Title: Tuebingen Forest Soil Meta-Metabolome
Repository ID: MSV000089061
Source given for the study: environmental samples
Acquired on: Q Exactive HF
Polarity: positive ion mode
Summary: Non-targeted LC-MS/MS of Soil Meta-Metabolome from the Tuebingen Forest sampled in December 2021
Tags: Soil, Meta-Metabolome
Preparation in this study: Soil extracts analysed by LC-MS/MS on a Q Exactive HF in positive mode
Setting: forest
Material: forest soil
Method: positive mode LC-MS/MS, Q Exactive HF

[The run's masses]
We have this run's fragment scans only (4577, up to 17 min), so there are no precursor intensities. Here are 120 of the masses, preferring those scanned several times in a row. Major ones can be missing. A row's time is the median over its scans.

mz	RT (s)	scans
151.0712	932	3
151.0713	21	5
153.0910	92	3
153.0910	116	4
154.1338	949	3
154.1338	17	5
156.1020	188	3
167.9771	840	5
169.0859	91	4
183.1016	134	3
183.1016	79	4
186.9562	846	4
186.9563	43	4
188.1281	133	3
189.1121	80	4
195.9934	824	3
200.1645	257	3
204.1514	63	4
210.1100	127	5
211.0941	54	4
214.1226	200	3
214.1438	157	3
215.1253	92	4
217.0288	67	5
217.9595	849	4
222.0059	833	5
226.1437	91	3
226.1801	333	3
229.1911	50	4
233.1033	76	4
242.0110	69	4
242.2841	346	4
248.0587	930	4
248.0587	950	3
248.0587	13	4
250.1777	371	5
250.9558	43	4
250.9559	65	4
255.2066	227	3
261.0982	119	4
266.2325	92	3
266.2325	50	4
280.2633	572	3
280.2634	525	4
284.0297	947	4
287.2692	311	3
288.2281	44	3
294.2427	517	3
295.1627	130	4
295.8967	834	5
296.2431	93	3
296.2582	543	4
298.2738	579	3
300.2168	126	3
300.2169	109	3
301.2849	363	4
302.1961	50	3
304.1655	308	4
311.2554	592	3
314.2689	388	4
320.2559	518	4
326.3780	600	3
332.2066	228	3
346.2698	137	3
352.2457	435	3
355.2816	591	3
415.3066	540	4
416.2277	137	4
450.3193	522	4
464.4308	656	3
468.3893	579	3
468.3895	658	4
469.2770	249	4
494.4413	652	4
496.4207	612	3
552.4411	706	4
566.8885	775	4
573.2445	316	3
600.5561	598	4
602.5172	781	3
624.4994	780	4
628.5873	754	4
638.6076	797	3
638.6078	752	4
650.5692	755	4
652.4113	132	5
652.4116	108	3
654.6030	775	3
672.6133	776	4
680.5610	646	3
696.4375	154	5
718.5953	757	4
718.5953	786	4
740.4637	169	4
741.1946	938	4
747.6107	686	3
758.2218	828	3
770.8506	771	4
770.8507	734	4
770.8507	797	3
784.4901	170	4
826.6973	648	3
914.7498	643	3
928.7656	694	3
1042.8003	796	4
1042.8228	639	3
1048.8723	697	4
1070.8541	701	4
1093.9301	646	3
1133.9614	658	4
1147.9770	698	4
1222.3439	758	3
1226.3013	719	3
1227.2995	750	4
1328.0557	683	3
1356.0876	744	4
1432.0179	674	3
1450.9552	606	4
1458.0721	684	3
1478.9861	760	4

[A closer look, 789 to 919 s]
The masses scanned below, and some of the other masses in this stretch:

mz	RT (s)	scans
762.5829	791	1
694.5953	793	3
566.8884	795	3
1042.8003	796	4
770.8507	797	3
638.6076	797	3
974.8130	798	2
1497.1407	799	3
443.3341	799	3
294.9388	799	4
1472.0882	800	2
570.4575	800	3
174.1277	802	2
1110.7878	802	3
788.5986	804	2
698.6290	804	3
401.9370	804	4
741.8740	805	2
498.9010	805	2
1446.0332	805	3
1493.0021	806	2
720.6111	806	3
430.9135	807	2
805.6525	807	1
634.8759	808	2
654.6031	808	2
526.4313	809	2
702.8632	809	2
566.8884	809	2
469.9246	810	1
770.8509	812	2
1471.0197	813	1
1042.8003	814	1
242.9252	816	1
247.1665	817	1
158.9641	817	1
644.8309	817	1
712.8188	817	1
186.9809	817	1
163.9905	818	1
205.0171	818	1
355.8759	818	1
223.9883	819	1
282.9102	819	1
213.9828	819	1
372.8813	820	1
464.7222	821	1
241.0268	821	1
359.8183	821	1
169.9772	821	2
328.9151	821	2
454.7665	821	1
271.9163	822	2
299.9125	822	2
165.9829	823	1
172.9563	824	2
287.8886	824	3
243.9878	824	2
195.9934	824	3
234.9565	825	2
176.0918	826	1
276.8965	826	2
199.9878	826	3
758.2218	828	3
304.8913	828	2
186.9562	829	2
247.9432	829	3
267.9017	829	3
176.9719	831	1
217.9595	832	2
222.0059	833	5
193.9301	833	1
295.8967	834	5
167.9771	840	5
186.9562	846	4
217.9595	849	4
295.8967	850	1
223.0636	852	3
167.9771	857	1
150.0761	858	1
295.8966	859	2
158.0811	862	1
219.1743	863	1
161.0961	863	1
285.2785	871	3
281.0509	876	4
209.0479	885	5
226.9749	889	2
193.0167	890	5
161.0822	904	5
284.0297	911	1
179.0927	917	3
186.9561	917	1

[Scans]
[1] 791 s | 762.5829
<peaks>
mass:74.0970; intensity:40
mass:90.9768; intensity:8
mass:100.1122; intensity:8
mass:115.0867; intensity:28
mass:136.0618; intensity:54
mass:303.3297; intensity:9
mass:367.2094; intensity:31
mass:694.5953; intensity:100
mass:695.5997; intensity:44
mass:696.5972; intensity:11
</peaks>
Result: Fragments with one fitting formula: 136.0618 C5H6N5+, 115.0867 C5H11N2O+, 100.1122 C6H14N+, 74.0970 C4H12N+. No confident formula. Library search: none.

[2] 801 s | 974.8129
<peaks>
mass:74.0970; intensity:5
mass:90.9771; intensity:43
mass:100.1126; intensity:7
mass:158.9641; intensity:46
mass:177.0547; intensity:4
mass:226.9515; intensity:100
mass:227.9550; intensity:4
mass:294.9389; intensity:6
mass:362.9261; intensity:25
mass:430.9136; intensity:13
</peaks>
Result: Likely salt cluster ion. Confidence 0.88.

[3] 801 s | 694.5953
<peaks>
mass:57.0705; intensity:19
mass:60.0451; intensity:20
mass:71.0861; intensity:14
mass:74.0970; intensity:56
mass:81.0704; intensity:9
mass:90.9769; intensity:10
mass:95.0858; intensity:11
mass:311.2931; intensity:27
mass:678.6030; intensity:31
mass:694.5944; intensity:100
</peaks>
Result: Fragments with one fitting formula: 95.0858 C7H11+, 81.0704 C6H9+, 74.0970 C4H12N+, 71.0861 C5H11+, 60.0451 C2H6NO+, 57.0705 C4H9+. No confident formula. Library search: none.

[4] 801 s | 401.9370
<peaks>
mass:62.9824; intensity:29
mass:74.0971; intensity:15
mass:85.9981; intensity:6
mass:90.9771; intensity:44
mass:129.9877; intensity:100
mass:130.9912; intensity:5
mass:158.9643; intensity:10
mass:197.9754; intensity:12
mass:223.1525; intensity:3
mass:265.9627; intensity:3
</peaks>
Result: Likely inorganic or metal-containing ion. Confidence 0.80.

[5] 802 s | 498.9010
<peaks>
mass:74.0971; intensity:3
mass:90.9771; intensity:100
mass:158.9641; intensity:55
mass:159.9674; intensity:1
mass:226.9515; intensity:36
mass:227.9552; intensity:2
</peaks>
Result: Likely salt cluster ion. Confidence 0.96.

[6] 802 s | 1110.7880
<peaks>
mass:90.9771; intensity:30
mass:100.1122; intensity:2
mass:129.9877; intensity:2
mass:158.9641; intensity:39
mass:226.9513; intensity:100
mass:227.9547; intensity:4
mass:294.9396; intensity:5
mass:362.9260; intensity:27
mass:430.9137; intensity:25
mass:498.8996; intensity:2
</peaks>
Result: Likely salt cluster ion. Confidence 0.89.

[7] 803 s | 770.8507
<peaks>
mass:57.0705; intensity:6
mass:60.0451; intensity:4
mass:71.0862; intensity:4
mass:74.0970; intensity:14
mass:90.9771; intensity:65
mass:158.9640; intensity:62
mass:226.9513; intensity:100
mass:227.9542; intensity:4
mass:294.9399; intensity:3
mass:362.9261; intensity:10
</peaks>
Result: Fragments with one fitting formula: 74.0970 C4H12N+, 57.0705 C4H9+. No confident formula. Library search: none.

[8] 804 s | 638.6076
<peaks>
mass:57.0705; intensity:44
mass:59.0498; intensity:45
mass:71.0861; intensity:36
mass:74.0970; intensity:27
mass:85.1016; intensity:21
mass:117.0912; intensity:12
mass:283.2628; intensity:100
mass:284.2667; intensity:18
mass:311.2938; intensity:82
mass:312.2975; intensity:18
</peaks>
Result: Tentative composition C40H80NO4+.

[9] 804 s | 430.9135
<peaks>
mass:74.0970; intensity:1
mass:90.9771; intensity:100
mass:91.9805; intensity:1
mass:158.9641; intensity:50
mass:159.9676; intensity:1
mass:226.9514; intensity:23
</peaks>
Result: Likely salt cluster ion. Confidence 0.84.

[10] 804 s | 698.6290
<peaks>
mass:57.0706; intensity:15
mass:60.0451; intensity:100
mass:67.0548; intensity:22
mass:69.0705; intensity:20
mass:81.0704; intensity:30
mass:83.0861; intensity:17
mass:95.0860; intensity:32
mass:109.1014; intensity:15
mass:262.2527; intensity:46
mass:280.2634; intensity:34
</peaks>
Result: Tentatively the lipid Cer 42:1;O5 (C42H83NO6, [M+H]+). Confidence 0.61.
Fragment ions:
- 57.0706 = C4H9+
- 60.0451 = C2H6NO+
- 67.0548 = C5H7+
- 69.0705 = C5H9+
- 81.0704 = C6H9+
- 83.0861 = C6H11+
- 95.0860 = C7H11+
- 109.1014 = C8H13+

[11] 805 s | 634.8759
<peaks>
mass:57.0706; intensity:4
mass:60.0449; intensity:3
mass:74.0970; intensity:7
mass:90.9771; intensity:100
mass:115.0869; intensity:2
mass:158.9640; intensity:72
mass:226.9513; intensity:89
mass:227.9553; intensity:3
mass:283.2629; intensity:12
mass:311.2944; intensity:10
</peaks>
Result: Likely salt cluster ion. Confidence 0.80.

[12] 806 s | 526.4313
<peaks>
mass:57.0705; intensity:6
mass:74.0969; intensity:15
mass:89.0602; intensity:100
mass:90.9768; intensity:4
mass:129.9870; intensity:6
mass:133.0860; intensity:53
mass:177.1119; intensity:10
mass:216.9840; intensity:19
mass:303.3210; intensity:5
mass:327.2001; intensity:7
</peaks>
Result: Tentative composition C27H60NO8+. Confidence 0.62.
Structure candidates for C27H56O8 [M+NH4]+, most likely first:
- CCCCCCCCCCCCCOCCOCCOCCOCCOCCOCCOCCO (0.24)
- CC(C)CCCCCCCCCCOCCOCCOCCOCCOCCOCCOCCO (0.03)
- CCCCCCCCCCCC(C)OCCOCCOCCOCCOCCOCCOCCO (in silico) (0.03)
- other (0.70)
Fragment ions:
- 57.0705 = C4H9+

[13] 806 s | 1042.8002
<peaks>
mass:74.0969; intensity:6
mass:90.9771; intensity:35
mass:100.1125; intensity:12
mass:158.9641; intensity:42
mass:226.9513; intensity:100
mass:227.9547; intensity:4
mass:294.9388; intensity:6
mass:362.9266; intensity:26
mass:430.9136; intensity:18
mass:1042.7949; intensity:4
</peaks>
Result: Likely salt cluster ion. Confidence 0.90.

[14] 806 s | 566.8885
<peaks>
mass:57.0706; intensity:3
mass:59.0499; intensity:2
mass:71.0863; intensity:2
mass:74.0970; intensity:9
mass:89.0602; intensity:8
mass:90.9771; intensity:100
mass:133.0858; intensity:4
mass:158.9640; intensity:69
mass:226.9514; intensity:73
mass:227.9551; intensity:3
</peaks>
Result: Likely salt cluster ion. Confidence 0.80.

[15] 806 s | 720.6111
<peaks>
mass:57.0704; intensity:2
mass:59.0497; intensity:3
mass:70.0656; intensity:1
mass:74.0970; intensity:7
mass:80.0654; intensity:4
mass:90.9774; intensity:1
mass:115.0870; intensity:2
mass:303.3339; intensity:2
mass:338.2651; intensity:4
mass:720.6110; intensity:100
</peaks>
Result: Elutes with scan 10, and the two masses fit one molecule, C42H83NO6, as [M+H]+ there and [M+Na]+ here. Going by this scan only: Fragments with one fitting formula: 115.0870 C5H11N2O+, 74.0970 C4H12N+, 70.0656 C4H8N+, 59.0497 C3H7O+, 57.0704 C4H9+. No confident formula. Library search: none.

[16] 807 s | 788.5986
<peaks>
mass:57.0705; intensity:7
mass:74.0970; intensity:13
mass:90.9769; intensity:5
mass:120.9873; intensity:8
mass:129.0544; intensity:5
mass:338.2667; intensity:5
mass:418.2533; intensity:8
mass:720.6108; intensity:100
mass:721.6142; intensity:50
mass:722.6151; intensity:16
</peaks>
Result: Fragments with one fitting formula: 74.0970 C4H12N+, 57.0705 C4H9+. No confident formula. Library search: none.

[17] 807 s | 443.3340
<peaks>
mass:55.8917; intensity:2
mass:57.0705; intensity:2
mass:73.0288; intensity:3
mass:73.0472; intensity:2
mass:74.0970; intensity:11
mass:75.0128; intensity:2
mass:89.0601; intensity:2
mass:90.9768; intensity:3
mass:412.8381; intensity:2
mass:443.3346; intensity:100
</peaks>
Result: Ion formula C23H48NaO6+; adduct and structure open. This ion alone may not settle the call.

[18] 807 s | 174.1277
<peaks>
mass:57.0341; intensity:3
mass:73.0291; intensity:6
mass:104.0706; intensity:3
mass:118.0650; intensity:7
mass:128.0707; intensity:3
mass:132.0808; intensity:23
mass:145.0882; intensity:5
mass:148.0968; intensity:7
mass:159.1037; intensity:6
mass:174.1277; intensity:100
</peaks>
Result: C12H16N+; most likely C12H15N as [M+H]+. No structure assigned. Confidence 0.93.
Structure candidates for C12H15N [M+H]+, most likely first:
- 2,2,4-Trimethyl-1,2-dihydroquinoline, CC1=CC(C)(C)Nc2ccccc21 (0.44)
- other (0.56)
Fragment ions:
- 118.0650 = C8H8N+
- 132.0808 = C9H10N+
- 145.0882 = C10H11N+•
- 174.1277 = precursor

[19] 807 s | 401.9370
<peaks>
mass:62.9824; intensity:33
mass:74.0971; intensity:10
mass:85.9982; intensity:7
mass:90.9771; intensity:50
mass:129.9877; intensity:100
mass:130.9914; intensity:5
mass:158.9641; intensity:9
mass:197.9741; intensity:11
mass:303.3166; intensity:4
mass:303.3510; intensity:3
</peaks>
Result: Likely inorganic or metal-containing ion. Confidence 0.80.

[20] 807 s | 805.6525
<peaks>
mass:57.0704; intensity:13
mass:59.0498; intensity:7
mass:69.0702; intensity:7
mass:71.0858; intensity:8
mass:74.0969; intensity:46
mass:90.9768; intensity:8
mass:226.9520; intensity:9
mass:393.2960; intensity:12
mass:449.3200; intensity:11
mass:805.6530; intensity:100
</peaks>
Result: Fragments with one fitting formula: 74.0969 C4H12N+, 71.0858 C5H11+, 69.0702 C5H9+, 57.0704 C4H9+. No confident formula. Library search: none.

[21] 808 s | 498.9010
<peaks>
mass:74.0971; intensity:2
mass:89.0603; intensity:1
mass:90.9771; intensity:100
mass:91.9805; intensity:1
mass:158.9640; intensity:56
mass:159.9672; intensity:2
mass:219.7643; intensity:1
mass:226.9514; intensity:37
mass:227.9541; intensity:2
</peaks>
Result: Likely salt cluster ion. Confidence 0.96.

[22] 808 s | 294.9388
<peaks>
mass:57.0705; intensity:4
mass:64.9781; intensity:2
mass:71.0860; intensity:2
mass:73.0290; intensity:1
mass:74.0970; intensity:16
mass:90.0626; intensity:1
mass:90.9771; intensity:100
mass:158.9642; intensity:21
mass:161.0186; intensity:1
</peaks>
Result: Likely salt cluster ion. Confidence 0.80.

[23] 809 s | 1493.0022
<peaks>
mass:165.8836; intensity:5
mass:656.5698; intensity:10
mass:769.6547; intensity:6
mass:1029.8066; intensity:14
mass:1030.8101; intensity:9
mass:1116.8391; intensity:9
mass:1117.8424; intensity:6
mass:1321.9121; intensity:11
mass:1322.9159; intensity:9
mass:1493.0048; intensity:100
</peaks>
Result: No confident formula. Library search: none.

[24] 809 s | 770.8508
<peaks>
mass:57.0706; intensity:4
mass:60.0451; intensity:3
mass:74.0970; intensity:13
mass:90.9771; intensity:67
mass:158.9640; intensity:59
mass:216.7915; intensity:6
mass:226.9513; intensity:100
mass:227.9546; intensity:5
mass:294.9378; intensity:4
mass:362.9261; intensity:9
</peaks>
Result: Likely salt cluster ion. This scan alone may not settle the call. Confidence 0.87.

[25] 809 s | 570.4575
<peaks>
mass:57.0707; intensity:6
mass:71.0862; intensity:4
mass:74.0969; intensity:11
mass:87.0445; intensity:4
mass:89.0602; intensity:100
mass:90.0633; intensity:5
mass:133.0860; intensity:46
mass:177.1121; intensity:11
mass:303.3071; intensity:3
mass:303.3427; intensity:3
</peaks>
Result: C29H64NO9+; most likely C29H60O9 as [M+NH4]+. No structure assigned. Confidence 0.71.
Structure candidates for C29H60O9 [M+NH4]+, most likely first:
- CCCCCCCCCCCCCOCCOCCOCCOCCOCCOCCOCCOCCO (0.19)
- other (0.81)
Fragment ions:
- 57.0707 = C4H9+
- 89.0602 = C4H9O2+
- 133.0860 = C6H13O3+
- 177.1121 = C8H17O4+

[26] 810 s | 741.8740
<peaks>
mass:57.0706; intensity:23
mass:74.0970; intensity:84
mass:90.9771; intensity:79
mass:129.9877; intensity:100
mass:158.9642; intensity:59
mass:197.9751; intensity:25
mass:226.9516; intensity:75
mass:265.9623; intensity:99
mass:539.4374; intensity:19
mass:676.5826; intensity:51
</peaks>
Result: Fragments with one fitting formula: 74.0970 C4H12N+. No confident formula. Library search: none.

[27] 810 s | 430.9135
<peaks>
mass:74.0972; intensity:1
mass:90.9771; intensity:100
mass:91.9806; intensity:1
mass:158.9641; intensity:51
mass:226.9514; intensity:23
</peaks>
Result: Likely salt cluster ion. Confidence 0.84.

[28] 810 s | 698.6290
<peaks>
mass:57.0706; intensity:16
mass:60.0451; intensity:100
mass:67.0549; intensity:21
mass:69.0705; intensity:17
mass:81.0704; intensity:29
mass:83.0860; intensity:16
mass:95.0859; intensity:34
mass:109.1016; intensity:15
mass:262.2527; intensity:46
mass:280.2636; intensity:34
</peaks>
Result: Tentatively the lipid Cer 42:1;O5 (C42H83NO6, [M+H]+). Confidence 0.61.
Fragment ions:
- 57.0706 = C4H9+
- 60.0451 = C2H6NO+
- 67.0549 = C5H7+
- 69.0705 = C5H9+
- 81.0704 = C6H9+
- 83.0860 = C6H11+
- 95.0859 = C7H11+
- 109.1016 = C8H13+
- 280.2636 = C18H34NO+

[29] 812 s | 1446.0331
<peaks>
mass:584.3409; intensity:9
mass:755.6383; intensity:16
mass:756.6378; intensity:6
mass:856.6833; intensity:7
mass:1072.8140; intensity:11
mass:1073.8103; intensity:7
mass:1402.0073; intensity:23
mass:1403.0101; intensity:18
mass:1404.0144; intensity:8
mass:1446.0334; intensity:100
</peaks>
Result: No confident formula. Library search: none.

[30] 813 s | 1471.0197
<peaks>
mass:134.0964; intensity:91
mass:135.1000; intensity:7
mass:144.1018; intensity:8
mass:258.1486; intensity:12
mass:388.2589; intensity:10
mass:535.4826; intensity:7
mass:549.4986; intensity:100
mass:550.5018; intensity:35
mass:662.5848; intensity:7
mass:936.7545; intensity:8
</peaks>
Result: Fragments with one fitting formula: 134.0964 C9H12N+. No confident formula. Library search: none.

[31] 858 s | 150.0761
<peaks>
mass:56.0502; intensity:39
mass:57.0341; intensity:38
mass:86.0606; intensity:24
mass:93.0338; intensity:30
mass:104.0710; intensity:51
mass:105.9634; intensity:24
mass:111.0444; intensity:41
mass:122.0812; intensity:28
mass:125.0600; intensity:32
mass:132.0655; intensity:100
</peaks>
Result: C5H12NO4+; most likely C5H11NO4 as [M+H]+. No structure assigned. Confidence 0.92.
Fragment ions:
- 56.0502 = C3H6N+
- 57.0341 = C3H5O+
- 86.0606 = C4H8NO+
- 104.0710 = C4H10NO2+
- 122.0812 = C4H12NO3+
- 132.0655 = C5H10NO3+

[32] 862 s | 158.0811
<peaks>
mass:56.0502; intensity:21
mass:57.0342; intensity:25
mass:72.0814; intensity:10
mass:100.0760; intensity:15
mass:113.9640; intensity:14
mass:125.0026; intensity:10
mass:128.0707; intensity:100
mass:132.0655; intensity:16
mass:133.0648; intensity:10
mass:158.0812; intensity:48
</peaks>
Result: Ion formula C7H12NO3+; adduct and structure open. Confidence 0.97.
Fragment ions:
- 56.0502 = C3H6N+
- 57.0342 = C3H5O+
- 72.0814 = C4H10N+
- 100.0760 = C5H10NO+
- 128.0707 = C6H10NO2+
- 132.0655 = C5H10NO3+
- 158.0812 = precursor

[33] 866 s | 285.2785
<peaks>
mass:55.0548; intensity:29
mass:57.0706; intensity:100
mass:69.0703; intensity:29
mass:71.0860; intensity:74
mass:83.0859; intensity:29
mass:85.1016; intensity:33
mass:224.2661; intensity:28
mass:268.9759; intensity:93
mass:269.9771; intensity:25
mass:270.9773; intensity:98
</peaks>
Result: C18H37O2+; most likely C18H36O2 as [M+H]+. No structure assigned. Confidence 0.94.
Fragment ions:
- 55.0548 = C4H7+
- 57.0706 = C4H9+
- 69.0703 = C5H9+
- 71.0860 = C5H11+
- 83.0859 = C6H11+
- 85.1016 = C6H13+

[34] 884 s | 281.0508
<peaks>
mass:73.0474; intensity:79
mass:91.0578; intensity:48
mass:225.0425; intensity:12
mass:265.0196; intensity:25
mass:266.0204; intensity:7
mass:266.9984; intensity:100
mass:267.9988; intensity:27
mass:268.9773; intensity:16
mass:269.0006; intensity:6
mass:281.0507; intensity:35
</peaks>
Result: Likely siloxane background ion. Confidence 0.95.

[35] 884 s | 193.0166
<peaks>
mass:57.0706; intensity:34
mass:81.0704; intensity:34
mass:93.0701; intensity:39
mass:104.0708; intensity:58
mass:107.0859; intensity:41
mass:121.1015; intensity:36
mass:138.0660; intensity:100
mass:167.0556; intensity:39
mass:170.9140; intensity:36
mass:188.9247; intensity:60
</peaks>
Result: No confident formula. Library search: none.

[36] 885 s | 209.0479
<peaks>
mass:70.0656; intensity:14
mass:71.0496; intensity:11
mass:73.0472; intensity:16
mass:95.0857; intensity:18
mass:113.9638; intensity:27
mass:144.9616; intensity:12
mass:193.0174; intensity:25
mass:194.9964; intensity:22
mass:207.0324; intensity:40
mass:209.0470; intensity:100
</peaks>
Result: Likely siloxane background ion. This scan alone may not settle the call. Confidence 0.93.

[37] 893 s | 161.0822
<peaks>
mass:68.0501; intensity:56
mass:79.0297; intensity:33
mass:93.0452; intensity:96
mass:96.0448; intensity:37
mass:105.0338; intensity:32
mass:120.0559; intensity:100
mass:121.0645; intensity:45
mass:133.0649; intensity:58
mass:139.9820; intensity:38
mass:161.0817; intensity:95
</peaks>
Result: Ion formula C8H9N4+; adduct and structure open. Confidence 0.96.
Fragment ions:
- 68.0501 = C4H6N+
- 79.0297 = C4H3N2+
- 93.0452 = C5H5N2+
- 120.0559 = C6H6N3+
- 121.0645 = C6H7N3+•
- 133.0649 = C7H7N3+•
- 161.0817 = precursor

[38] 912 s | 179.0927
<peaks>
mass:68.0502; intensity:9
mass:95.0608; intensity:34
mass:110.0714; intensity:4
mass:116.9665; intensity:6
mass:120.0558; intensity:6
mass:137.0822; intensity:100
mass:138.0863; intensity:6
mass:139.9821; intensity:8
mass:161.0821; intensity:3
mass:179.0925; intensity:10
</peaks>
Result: Ion formula C8H11N4O+; adduct and structure open. Confidence 1.00.
Fragment ions:
- 68.0502 = C4H6N+
- 95.0608 = C5H7N2+
- 110.0714 = C5H8N3+
- 120.0558 = C6H6N3+
- 137.0822 = C6H9N4+
- 179.0925 = precursor

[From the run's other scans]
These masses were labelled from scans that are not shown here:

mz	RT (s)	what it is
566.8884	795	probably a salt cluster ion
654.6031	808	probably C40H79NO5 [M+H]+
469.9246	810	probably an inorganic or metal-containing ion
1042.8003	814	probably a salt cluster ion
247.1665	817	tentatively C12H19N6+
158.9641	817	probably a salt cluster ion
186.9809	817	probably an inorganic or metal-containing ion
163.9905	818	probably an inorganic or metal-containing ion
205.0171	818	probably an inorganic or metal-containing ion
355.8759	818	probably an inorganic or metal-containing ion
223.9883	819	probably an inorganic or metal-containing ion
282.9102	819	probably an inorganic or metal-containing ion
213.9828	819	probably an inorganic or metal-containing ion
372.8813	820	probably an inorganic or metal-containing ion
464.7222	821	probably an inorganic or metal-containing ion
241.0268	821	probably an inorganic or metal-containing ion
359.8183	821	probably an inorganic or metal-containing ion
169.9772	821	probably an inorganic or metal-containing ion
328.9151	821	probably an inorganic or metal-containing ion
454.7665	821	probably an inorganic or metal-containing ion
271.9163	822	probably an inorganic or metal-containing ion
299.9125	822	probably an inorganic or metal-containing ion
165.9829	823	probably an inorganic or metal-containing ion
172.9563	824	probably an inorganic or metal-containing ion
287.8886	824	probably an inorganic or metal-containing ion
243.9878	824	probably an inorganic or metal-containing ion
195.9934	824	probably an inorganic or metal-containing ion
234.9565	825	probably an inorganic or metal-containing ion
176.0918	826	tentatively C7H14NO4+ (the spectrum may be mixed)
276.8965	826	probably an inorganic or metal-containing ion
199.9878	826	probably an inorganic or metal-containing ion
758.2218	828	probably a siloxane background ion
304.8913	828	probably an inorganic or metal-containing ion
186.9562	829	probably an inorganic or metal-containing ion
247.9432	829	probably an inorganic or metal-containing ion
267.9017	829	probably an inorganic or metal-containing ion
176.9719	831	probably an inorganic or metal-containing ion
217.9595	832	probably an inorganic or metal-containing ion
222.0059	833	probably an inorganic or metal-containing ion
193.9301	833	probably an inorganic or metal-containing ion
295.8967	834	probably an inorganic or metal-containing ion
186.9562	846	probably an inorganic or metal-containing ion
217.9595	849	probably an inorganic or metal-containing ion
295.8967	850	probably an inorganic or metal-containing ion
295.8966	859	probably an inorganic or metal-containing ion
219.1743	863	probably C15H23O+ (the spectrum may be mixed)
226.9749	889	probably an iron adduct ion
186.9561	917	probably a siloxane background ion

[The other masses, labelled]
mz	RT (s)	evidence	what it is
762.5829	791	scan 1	unassigned
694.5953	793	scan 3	unassigned
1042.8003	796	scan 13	probably a salt cluster ion
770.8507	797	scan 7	unassigned
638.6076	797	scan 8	tentatively C40H80NO4+
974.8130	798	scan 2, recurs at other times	probably a salt cluster ion (perhaps background, or a peak's tail)
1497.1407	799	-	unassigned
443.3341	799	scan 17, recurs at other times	probably C23H48NaO6+ (perhaps background, or a peak's tail)
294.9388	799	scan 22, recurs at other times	probably a salt cluster ion (perhaps background, or a peak's tail)
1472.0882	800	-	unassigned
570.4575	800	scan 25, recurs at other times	probably C29H60O9 [M+NH4]+ (perhaps background, or a peak's tail)
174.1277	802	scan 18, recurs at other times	probably C12H15N [M+H]+ (perhaps background, or a peak's tail)
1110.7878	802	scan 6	probably a salt cluster ion
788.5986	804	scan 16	unassigned
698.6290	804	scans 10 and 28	tentatively Cer 42:1;O5, C42H83NO6 [M+H]+
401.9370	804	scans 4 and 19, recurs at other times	probably an inorganic or metal-containing ion (perhaps background, or a peak's tail)
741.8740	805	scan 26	unassigned
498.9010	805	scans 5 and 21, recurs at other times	probably a salt cluster ion (perhaps background, or a peak's tail)
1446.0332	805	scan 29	unassigned
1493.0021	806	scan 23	unassigned
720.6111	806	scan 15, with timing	probably [M+Na]+ of the molecule that gives 698.6290 (tentatively Cer 42:1;O5)
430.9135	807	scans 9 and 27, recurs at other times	probably a salt cluster ion (perhaps background, or a peak's tail)
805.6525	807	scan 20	unassigned
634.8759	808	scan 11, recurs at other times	probably a salt cluster ion (perhaps background, or a peak's tail)
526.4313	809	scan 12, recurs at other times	tentatively C27H60NO8+ (perhaps background, or a peak's tail)
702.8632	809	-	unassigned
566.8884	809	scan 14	probably a salt cluster ion
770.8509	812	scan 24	probably a salt cluster ion
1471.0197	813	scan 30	unassigned
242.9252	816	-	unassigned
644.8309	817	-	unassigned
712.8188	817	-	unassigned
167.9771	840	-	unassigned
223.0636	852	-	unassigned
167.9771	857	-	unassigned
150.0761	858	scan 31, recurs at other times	probably C5H11NO4 [M+H]+ (perhaps background, or a peak's tail)
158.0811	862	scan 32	C7H12NO3+
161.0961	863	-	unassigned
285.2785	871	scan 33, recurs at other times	probably C18H36O2 [M+H]+ (perhaps background, or a peak's tail)
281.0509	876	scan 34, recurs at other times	probably a siloxane background ion (perhaps background, or a peak's tail)
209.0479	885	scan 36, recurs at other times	probably a siloxane background ion (perhaps background, or a peak's tail)
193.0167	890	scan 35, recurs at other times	unassigned (perhaps background, or a peak's tail)
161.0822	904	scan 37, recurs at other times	C8H9N4+ (perhaps background, or a peak's tail)
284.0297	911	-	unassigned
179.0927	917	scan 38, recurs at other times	C8H11N4O+ (perhaps background, or a peak's tail)

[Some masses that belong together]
- At 804 s, 2 masses probably come from one molecule, tentatively Cer 42:1;O5 (C42H83NO6): 698.6290 [M+H]+ and 720.6111 [M+Na]+.